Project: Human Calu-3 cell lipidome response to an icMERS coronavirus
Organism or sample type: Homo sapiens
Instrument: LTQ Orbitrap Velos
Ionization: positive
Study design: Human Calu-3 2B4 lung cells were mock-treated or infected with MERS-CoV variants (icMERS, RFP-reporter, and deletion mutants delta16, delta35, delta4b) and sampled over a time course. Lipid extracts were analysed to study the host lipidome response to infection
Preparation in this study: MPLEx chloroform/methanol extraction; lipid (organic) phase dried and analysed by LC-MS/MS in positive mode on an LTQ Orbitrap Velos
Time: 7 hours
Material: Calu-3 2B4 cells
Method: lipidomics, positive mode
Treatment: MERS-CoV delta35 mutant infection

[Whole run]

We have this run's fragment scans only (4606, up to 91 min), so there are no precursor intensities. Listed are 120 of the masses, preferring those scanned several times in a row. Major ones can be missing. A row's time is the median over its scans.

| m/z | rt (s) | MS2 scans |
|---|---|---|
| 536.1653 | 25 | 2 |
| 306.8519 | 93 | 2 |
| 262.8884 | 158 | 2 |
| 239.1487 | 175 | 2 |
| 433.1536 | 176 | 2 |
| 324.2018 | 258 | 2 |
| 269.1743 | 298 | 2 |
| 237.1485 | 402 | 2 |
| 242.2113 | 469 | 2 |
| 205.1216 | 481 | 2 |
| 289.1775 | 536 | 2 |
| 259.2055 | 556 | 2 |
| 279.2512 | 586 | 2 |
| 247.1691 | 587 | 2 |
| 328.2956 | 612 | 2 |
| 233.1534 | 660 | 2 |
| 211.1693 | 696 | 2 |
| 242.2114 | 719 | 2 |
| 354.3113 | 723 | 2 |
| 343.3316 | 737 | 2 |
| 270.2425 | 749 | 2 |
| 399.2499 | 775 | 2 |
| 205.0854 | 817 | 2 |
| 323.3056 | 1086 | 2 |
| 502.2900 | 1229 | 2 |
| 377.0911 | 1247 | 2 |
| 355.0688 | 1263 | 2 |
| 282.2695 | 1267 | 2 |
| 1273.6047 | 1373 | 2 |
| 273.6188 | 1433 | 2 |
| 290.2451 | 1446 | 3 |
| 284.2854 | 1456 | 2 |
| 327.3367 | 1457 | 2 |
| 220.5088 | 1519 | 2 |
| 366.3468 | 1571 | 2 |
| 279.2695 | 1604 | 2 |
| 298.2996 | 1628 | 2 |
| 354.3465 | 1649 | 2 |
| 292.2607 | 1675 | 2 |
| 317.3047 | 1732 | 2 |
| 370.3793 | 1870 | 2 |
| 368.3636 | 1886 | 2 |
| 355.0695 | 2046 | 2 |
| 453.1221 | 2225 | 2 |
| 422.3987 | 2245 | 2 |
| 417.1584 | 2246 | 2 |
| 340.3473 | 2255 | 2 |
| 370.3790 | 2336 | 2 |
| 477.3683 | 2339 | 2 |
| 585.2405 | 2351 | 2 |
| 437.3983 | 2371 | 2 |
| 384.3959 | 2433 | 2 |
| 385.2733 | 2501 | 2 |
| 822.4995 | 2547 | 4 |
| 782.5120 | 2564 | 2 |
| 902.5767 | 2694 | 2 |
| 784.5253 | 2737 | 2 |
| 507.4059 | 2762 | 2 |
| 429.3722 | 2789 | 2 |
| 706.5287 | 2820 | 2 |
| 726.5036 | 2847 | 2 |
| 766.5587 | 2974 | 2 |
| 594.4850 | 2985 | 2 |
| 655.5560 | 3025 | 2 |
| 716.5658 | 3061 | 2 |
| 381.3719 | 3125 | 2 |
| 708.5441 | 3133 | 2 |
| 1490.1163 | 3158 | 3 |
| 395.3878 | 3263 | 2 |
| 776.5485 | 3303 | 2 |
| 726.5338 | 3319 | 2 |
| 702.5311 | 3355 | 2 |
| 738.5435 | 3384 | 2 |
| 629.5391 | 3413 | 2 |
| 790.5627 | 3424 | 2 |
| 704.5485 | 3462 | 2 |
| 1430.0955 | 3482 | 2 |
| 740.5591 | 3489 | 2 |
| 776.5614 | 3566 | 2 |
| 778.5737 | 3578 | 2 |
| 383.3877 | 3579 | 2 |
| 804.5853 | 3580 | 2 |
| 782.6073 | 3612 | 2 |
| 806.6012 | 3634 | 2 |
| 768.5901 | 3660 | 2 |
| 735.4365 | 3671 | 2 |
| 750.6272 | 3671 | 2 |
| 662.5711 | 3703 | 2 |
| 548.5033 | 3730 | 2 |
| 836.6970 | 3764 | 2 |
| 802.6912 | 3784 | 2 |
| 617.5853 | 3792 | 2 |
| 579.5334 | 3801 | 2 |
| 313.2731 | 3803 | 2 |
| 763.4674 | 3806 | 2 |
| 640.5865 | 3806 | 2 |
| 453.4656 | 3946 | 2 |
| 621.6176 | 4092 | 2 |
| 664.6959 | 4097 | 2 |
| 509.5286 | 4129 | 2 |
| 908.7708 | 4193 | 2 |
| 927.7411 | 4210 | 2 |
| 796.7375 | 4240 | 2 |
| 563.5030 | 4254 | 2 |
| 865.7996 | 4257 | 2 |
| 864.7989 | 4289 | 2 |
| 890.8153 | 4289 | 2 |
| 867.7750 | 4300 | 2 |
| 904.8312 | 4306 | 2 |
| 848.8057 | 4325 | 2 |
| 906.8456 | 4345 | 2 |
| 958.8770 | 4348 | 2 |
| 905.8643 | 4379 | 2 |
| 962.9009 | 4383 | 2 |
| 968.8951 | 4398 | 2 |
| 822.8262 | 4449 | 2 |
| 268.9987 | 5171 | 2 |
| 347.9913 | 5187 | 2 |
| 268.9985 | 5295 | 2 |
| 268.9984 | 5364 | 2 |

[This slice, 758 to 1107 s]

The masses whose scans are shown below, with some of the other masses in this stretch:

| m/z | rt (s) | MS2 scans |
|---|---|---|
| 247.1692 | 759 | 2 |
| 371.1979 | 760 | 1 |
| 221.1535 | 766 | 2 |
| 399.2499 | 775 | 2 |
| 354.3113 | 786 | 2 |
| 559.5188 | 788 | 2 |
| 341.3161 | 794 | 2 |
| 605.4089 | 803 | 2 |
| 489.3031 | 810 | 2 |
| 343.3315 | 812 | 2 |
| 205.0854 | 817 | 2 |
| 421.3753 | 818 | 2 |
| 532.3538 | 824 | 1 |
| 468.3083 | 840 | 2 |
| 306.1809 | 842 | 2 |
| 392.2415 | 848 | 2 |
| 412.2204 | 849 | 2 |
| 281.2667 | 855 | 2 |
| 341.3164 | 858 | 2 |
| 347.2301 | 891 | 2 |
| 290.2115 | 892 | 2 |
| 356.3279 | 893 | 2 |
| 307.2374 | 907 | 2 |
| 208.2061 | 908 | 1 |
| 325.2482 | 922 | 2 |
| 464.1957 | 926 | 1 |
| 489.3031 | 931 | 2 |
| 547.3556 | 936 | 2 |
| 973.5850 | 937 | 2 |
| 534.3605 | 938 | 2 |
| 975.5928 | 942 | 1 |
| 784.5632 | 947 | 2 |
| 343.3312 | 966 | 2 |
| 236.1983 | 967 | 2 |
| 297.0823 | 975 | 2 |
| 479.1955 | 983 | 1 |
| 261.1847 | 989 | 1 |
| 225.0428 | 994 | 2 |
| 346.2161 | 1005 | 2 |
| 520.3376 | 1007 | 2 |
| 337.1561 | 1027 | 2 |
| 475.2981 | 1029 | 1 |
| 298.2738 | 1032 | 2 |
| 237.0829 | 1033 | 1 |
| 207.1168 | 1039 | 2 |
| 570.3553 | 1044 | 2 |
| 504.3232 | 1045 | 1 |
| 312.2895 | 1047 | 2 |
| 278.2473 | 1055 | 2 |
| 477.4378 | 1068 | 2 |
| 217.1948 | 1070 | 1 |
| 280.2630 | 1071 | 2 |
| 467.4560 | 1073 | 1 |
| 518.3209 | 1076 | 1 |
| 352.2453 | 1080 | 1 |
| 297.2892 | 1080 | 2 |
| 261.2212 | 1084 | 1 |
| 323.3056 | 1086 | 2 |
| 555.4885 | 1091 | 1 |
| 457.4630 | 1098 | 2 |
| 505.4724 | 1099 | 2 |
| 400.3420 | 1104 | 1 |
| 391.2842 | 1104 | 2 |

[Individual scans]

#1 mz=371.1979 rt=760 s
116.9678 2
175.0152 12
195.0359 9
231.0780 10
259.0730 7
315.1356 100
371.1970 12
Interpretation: Formula only (level 4): ion C19H32O5P+; adduct uncertain.
Peak assignments: m/z 175.0152 C6H8O4P+; m/z 231.0780 C10H16O4P+; m/z 259.0730 C11H16O5P+; m/z 315.1356 C15H24O5P+ (loss of C4H8); m/z 371.1970 C19H32O5P+ precursor

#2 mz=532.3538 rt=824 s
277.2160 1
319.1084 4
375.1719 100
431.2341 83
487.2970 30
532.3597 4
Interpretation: Neutral losses: C2H7N to 487.2970. Candidate ion formulas, none certain: C31H51NO4P+ 0.26. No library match.

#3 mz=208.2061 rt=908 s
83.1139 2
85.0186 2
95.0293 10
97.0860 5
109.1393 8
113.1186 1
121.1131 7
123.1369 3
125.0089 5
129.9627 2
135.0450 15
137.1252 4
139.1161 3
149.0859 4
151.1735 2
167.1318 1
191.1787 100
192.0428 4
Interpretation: Composition C14H26N+; not identified further.
Peak assignments: m/z 191.1787 C14H23+ (loss of NH3)

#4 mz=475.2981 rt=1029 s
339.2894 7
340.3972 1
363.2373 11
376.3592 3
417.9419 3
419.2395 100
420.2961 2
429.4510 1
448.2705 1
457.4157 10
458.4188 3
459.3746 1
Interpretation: Ion formula probably C28H44O4P+. A better scan would help confirm this. Some main peaks are unassigned, so the spectrum may be mixed.

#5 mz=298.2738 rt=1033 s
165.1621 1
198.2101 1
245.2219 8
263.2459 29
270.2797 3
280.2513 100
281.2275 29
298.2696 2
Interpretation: Composition C18H36NO2+; not identified further. A better scan would help confirm this. Some main peaks are unassigned, so the spectrum may be mixed.

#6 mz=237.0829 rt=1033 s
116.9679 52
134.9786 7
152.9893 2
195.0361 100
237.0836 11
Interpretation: Reads as inorganic or metal-containing ion.

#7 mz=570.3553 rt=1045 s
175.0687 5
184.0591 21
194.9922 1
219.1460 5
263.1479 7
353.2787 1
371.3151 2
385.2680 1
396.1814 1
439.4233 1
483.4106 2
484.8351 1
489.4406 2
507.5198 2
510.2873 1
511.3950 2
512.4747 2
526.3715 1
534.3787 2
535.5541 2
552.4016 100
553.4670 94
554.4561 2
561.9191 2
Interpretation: Composition C30H53NO7P+; not identified further. A better scan would help confirm this. Some main peaks are unassigned, so the spectrum may be mixed.

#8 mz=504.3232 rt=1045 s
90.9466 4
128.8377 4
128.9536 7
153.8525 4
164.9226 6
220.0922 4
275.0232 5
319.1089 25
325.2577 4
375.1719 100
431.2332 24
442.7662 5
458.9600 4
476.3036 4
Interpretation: Ion C29H47NO4P+, likely [M+NH4]+ of C29H43O4P; structure open.
Structure candidates for C29H43O4P [M+NH4]+, most likely first: CC(C)(C)c1cc2c(c(C(C)(C)C)c1)OP(=O)(O)Oc1c(cc(C(C)(C)C)cc1C(C)(C)C)C2 0.35; other 0.65
Peak assignments: m/z 319.1089 C17H20O4P+; m/z 375.1719 C21H28O4P+; m/z 431.2332 C25H36O4P+ (loss of C4H11N)

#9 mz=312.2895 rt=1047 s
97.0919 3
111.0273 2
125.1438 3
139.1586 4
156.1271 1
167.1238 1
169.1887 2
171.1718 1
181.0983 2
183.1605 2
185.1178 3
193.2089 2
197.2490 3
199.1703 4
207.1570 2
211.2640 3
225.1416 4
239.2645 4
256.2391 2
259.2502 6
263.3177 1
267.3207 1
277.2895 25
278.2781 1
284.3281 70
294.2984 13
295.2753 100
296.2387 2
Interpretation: Ion formula probably C19H38NO2+. A better scan would help confirm this. Some main peaks are unassigned, so the spectrum may be mixed.

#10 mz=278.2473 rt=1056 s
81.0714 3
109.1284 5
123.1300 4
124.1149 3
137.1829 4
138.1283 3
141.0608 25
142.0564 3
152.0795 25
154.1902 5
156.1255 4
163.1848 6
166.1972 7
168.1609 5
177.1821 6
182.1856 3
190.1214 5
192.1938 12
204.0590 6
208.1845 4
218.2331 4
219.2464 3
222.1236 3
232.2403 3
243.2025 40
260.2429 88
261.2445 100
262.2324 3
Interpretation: Ion formula probably C18H32NO+. Some main peaks are unassigned, so the spectrum may be mixed.

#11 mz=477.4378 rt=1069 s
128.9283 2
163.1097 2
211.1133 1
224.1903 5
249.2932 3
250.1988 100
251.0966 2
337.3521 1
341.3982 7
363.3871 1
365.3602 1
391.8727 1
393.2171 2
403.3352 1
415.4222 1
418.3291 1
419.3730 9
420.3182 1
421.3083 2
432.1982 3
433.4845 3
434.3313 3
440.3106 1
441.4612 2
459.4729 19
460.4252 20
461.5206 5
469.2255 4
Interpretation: Ion formula probably C28H58N2NaO2+. Another ion of the same compound would help confirm this. Some main peaks are unassigned, so the spectrum may be mixed.

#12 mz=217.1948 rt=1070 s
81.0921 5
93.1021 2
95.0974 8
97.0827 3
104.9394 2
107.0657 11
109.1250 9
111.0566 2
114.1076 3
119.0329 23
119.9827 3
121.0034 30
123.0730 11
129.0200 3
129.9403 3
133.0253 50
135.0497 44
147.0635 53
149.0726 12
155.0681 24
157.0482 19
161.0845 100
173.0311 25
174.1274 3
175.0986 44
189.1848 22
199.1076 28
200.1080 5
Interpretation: Composition C16H25+; not identified further. A better scan would help confirm this. Some main peaks are unassigned, so the spectrum may be mixed.

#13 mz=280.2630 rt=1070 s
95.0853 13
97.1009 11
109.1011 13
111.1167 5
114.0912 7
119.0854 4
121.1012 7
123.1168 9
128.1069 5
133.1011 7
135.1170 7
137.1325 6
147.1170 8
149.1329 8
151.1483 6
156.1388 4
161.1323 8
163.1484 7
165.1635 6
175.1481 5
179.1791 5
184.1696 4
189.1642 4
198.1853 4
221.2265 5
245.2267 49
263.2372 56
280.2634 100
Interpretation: Likely the lipid FA 18:2 amide (C18H33NO, [M+H]+).
Peak assignments: m/z 95.0853 C7H11+; m/z 97.1009 C7H13+; m/z 109.1011 C8H13+; m/z 111.1167 C8H15+; m/z 114.0912 C6H12NO+; m/z 119.0854 C9H11+; m/z 121.1012 C9H13+; m/z 123.1168 C9H15+; m/z 128.1069 C7H14NO+; m/z 133.1011 C10H13+; m/z 135.1170 C10H15+; m/z 137.1325 C10H17+; m/z 147.1170 C11H15+; m/z 149.1329 C11H17+; m/z 151.1483 C11H19+; m/z 156.1388 C9H18NO+; m/z 163.1484 C12H19+; m/z 165.1635 C12H21+; m/z 179.1791 C13H23+; m/z 184.1696 C11H22NO+ (loss of C7H12); m/z 198.1853 C12H24NO+ (loss of C6H10); m/z 221.2265 C16H29+ (loss of C2H5NO); m/z 245.2267 C18H29+ (loss of H2O + NH3); m/z 263.2372 C18H31O+ (loss of NH3); m/z 280.2634 C18H34NO+ precursor

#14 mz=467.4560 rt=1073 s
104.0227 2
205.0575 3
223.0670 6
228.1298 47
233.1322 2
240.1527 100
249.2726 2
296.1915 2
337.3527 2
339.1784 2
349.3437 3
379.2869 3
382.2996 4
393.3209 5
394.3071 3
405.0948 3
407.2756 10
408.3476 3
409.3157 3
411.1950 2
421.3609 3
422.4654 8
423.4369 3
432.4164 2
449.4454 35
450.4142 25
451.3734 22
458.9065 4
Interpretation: Ion formula probably C29H59N2O2+. A better scan would help confirm this.

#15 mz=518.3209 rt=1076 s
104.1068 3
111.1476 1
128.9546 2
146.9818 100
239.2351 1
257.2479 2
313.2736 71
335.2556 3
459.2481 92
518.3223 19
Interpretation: A weak lead: LPC 16:0, C24H50NO7P, [M+Na]+.
Peak assignments: m/z 146.9818 C2H5NaO4P+; m/z 313.2736 C19H37O3+; m/z 459.2481 C21H41NaO7P+ (loss of C3H9N); m/z 518.3223 C24H50NNaO7P+ precursor

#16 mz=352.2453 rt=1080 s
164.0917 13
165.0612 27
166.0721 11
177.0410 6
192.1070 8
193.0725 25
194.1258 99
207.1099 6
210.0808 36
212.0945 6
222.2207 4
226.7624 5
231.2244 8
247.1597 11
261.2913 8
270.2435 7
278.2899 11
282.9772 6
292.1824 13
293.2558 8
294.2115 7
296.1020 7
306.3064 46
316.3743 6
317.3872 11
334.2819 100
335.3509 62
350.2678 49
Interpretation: Ion formula probably C18H35NNaO4+. A better scan would help confirm this. Some main peaks are unassigned, so the spectrum may be mixed.

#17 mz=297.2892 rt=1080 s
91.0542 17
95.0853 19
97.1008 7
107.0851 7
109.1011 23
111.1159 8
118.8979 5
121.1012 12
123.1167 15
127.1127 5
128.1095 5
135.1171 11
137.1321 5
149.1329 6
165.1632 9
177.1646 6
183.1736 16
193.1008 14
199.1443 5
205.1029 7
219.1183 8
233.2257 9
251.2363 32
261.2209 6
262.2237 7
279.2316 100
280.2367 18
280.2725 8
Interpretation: Low-mass fragments fit 165.1632 C12H21+, 137.1321 C10H17+, 123.1167 C9H15+, 109.1011 C8H13+, 97.1008 C7H13+, 95.0853 C7H11+, 91.0542 C7H7+. Often a marker: 91.0542 (benzyl or tropylium); isomers are possible. Formula: undetermined. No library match.

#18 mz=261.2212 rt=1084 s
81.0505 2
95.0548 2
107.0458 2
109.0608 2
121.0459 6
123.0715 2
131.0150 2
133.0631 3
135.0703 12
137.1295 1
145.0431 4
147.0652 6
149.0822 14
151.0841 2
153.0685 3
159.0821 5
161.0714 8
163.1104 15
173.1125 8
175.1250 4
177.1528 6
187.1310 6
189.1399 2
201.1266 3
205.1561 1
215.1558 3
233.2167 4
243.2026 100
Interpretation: Composition C18H29O+; not identified further. A better scan would help confirm this. Some main peaks are unassigned, so the spectrum may be mixed.

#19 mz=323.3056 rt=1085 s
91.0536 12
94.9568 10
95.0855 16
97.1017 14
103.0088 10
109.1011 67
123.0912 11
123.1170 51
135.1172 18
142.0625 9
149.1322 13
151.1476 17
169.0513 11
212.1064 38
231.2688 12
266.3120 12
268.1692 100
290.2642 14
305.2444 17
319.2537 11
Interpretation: Ion formula probably C20H39N2O+. A better scan would help confirm this.

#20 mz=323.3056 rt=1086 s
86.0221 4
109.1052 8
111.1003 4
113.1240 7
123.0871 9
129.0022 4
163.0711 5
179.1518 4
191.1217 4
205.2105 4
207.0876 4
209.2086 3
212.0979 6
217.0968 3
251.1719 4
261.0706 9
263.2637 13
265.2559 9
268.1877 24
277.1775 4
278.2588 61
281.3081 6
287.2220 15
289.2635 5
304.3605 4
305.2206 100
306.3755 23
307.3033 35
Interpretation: Ion formula probably C20H39N2O+. A better scan would help confirm this. Some main peaks are unassigned, so the spectrum may be mixed.

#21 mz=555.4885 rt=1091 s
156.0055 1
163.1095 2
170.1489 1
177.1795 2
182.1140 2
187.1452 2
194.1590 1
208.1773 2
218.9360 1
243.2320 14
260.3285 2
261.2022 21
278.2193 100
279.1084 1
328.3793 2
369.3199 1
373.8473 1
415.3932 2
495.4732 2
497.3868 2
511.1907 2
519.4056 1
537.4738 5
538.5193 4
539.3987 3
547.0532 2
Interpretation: Ion formula probably C36H63N2O2+. Another ion of the same compound would help confirm this. Some main peaks are unassigned, so the spectrum may be mixed.

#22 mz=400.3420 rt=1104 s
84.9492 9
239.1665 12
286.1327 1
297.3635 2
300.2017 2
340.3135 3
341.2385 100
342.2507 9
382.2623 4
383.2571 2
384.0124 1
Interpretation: Ion formula probably C23H46NO4+. Some main peaks are unassigned, so the spectrum may be mixed.

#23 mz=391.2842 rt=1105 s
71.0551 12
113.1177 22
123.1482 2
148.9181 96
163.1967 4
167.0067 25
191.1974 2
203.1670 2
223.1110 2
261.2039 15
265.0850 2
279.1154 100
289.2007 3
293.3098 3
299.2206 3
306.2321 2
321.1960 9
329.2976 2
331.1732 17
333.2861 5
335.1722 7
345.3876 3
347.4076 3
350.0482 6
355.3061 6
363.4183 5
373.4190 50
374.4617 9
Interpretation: Ion formula probably C24H39O4+. A better scan would help confirm this. Some main peaks are unassigned, so the spectrum may be mixed.

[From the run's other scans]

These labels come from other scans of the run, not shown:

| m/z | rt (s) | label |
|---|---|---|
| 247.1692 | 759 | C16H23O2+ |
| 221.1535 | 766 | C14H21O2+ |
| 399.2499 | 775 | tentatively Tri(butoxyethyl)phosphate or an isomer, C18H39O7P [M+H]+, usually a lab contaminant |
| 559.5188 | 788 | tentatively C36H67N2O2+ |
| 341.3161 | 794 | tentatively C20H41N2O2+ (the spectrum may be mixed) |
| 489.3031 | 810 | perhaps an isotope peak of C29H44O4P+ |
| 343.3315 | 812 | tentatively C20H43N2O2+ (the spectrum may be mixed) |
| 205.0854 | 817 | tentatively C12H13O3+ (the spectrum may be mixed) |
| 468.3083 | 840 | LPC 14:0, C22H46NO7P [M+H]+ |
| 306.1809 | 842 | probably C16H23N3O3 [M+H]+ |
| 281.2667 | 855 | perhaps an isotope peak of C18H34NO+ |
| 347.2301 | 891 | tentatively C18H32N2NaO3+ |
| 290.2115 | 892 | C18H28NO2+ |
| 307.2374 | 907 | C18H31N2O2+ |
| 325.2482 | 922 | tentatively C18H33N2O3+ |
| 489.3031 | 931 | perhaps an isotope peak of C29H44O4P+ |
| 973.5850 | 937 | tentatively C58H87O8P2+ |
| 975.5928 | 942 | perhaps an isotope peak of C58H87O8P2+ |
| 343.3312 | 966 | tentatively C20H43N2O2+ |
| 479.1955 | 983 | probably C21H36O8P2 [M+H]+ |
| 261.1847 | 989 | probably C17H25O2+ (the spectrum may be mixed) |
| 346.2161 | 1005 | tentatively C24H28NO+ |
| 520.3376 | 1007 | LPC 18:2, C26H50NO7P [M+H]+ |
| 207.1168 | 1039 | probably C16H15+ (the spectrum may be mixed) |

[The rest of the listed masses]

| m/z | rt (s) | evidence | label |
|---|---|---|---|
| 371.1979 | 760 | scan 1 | C19H32O5P+ |
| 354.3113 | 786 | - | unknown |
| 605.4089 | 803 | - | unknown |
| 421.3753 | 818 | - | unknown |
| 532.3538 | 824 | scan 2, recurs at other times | unknown (perhaps background, or a peak's tail) |
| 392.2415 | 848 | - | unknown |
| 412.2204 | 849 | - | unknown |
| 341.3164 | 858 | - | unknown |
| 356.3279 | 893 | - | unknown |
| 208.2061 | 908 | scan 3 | C14H26N+ |
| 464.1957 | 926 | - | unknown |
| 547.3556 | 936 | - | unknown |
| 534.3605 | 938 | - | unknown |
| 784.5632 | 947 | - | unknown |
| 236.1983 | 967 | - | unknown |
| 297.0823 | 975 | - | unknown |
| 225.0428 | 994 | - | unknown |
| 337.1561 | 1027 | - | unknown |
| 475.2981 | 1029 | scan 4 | tentatively C28H44O4P+ (the spectrum may be mixed) |
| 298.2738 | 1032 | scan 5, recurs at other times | probably C18H36NO2+ (the spectrum may be mixed) (perhaps background, or a peak's tail) |
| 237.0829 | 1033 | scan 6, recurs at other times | probably an inorganic or metal-containing ion (perhaps background, or a peak's tail) |
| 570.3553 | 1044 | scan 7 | probably C30H53NO7P+ (the spectrum may be mixed) |
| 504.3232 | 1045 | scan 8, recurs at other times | probably C29H43O4P [M+NH4]+ (perhaps background, or a peak's tail) |
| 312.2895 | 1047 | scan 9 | tentatively C19H38NO2+ (the spectrum may be mixed) |
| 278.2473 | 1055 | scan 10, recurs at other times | tentatively C18H32NO+ (the spectrum may be mixed) (perhaps background, or a peak's tail) |
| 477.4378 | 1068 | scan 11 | tentatively C28H58N2NaO2+ (the spectrum may be mixed) |
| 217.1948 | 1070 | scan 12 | probably C16H25+ (the spectrum may be mixed) |
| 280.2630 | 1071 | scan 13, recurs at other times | likely FA 18:2 amide, C18H33NO [M+H]+ (perhaps background, or a peak's tail) |
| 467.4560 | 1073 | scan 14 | tentatively C29H59N2O2+ |
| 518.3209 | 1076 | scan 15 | tentatively LPC 16:0, C24H50NO7P [M+Na]+ |
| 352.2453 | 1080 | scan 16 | tentatively C18H35NNaO4+ (the spectrum may be mixed) |
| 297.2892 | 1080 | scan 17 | unknown |
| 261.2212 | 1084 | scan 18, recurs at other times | probably C18H29O+ (the spectrum may be mixed) (perhaps background, or a peak's tail) |
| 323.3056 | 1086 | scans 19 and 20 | tentatively C20H39N2O+ |
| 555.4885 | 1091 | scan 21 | tentatively C36H63N2O2+ (the spectrum may be mixed) |
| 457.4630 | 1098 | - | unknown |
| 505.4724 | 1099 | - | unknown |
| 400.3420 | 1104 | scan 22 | tentatively C23H46NO4+ (the spectrum may be mixed) |
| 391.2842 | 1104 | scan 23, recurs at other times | tentatively C24H39O4+ (the spectrum may be mixed) (perhaps background, or a peak's tail) |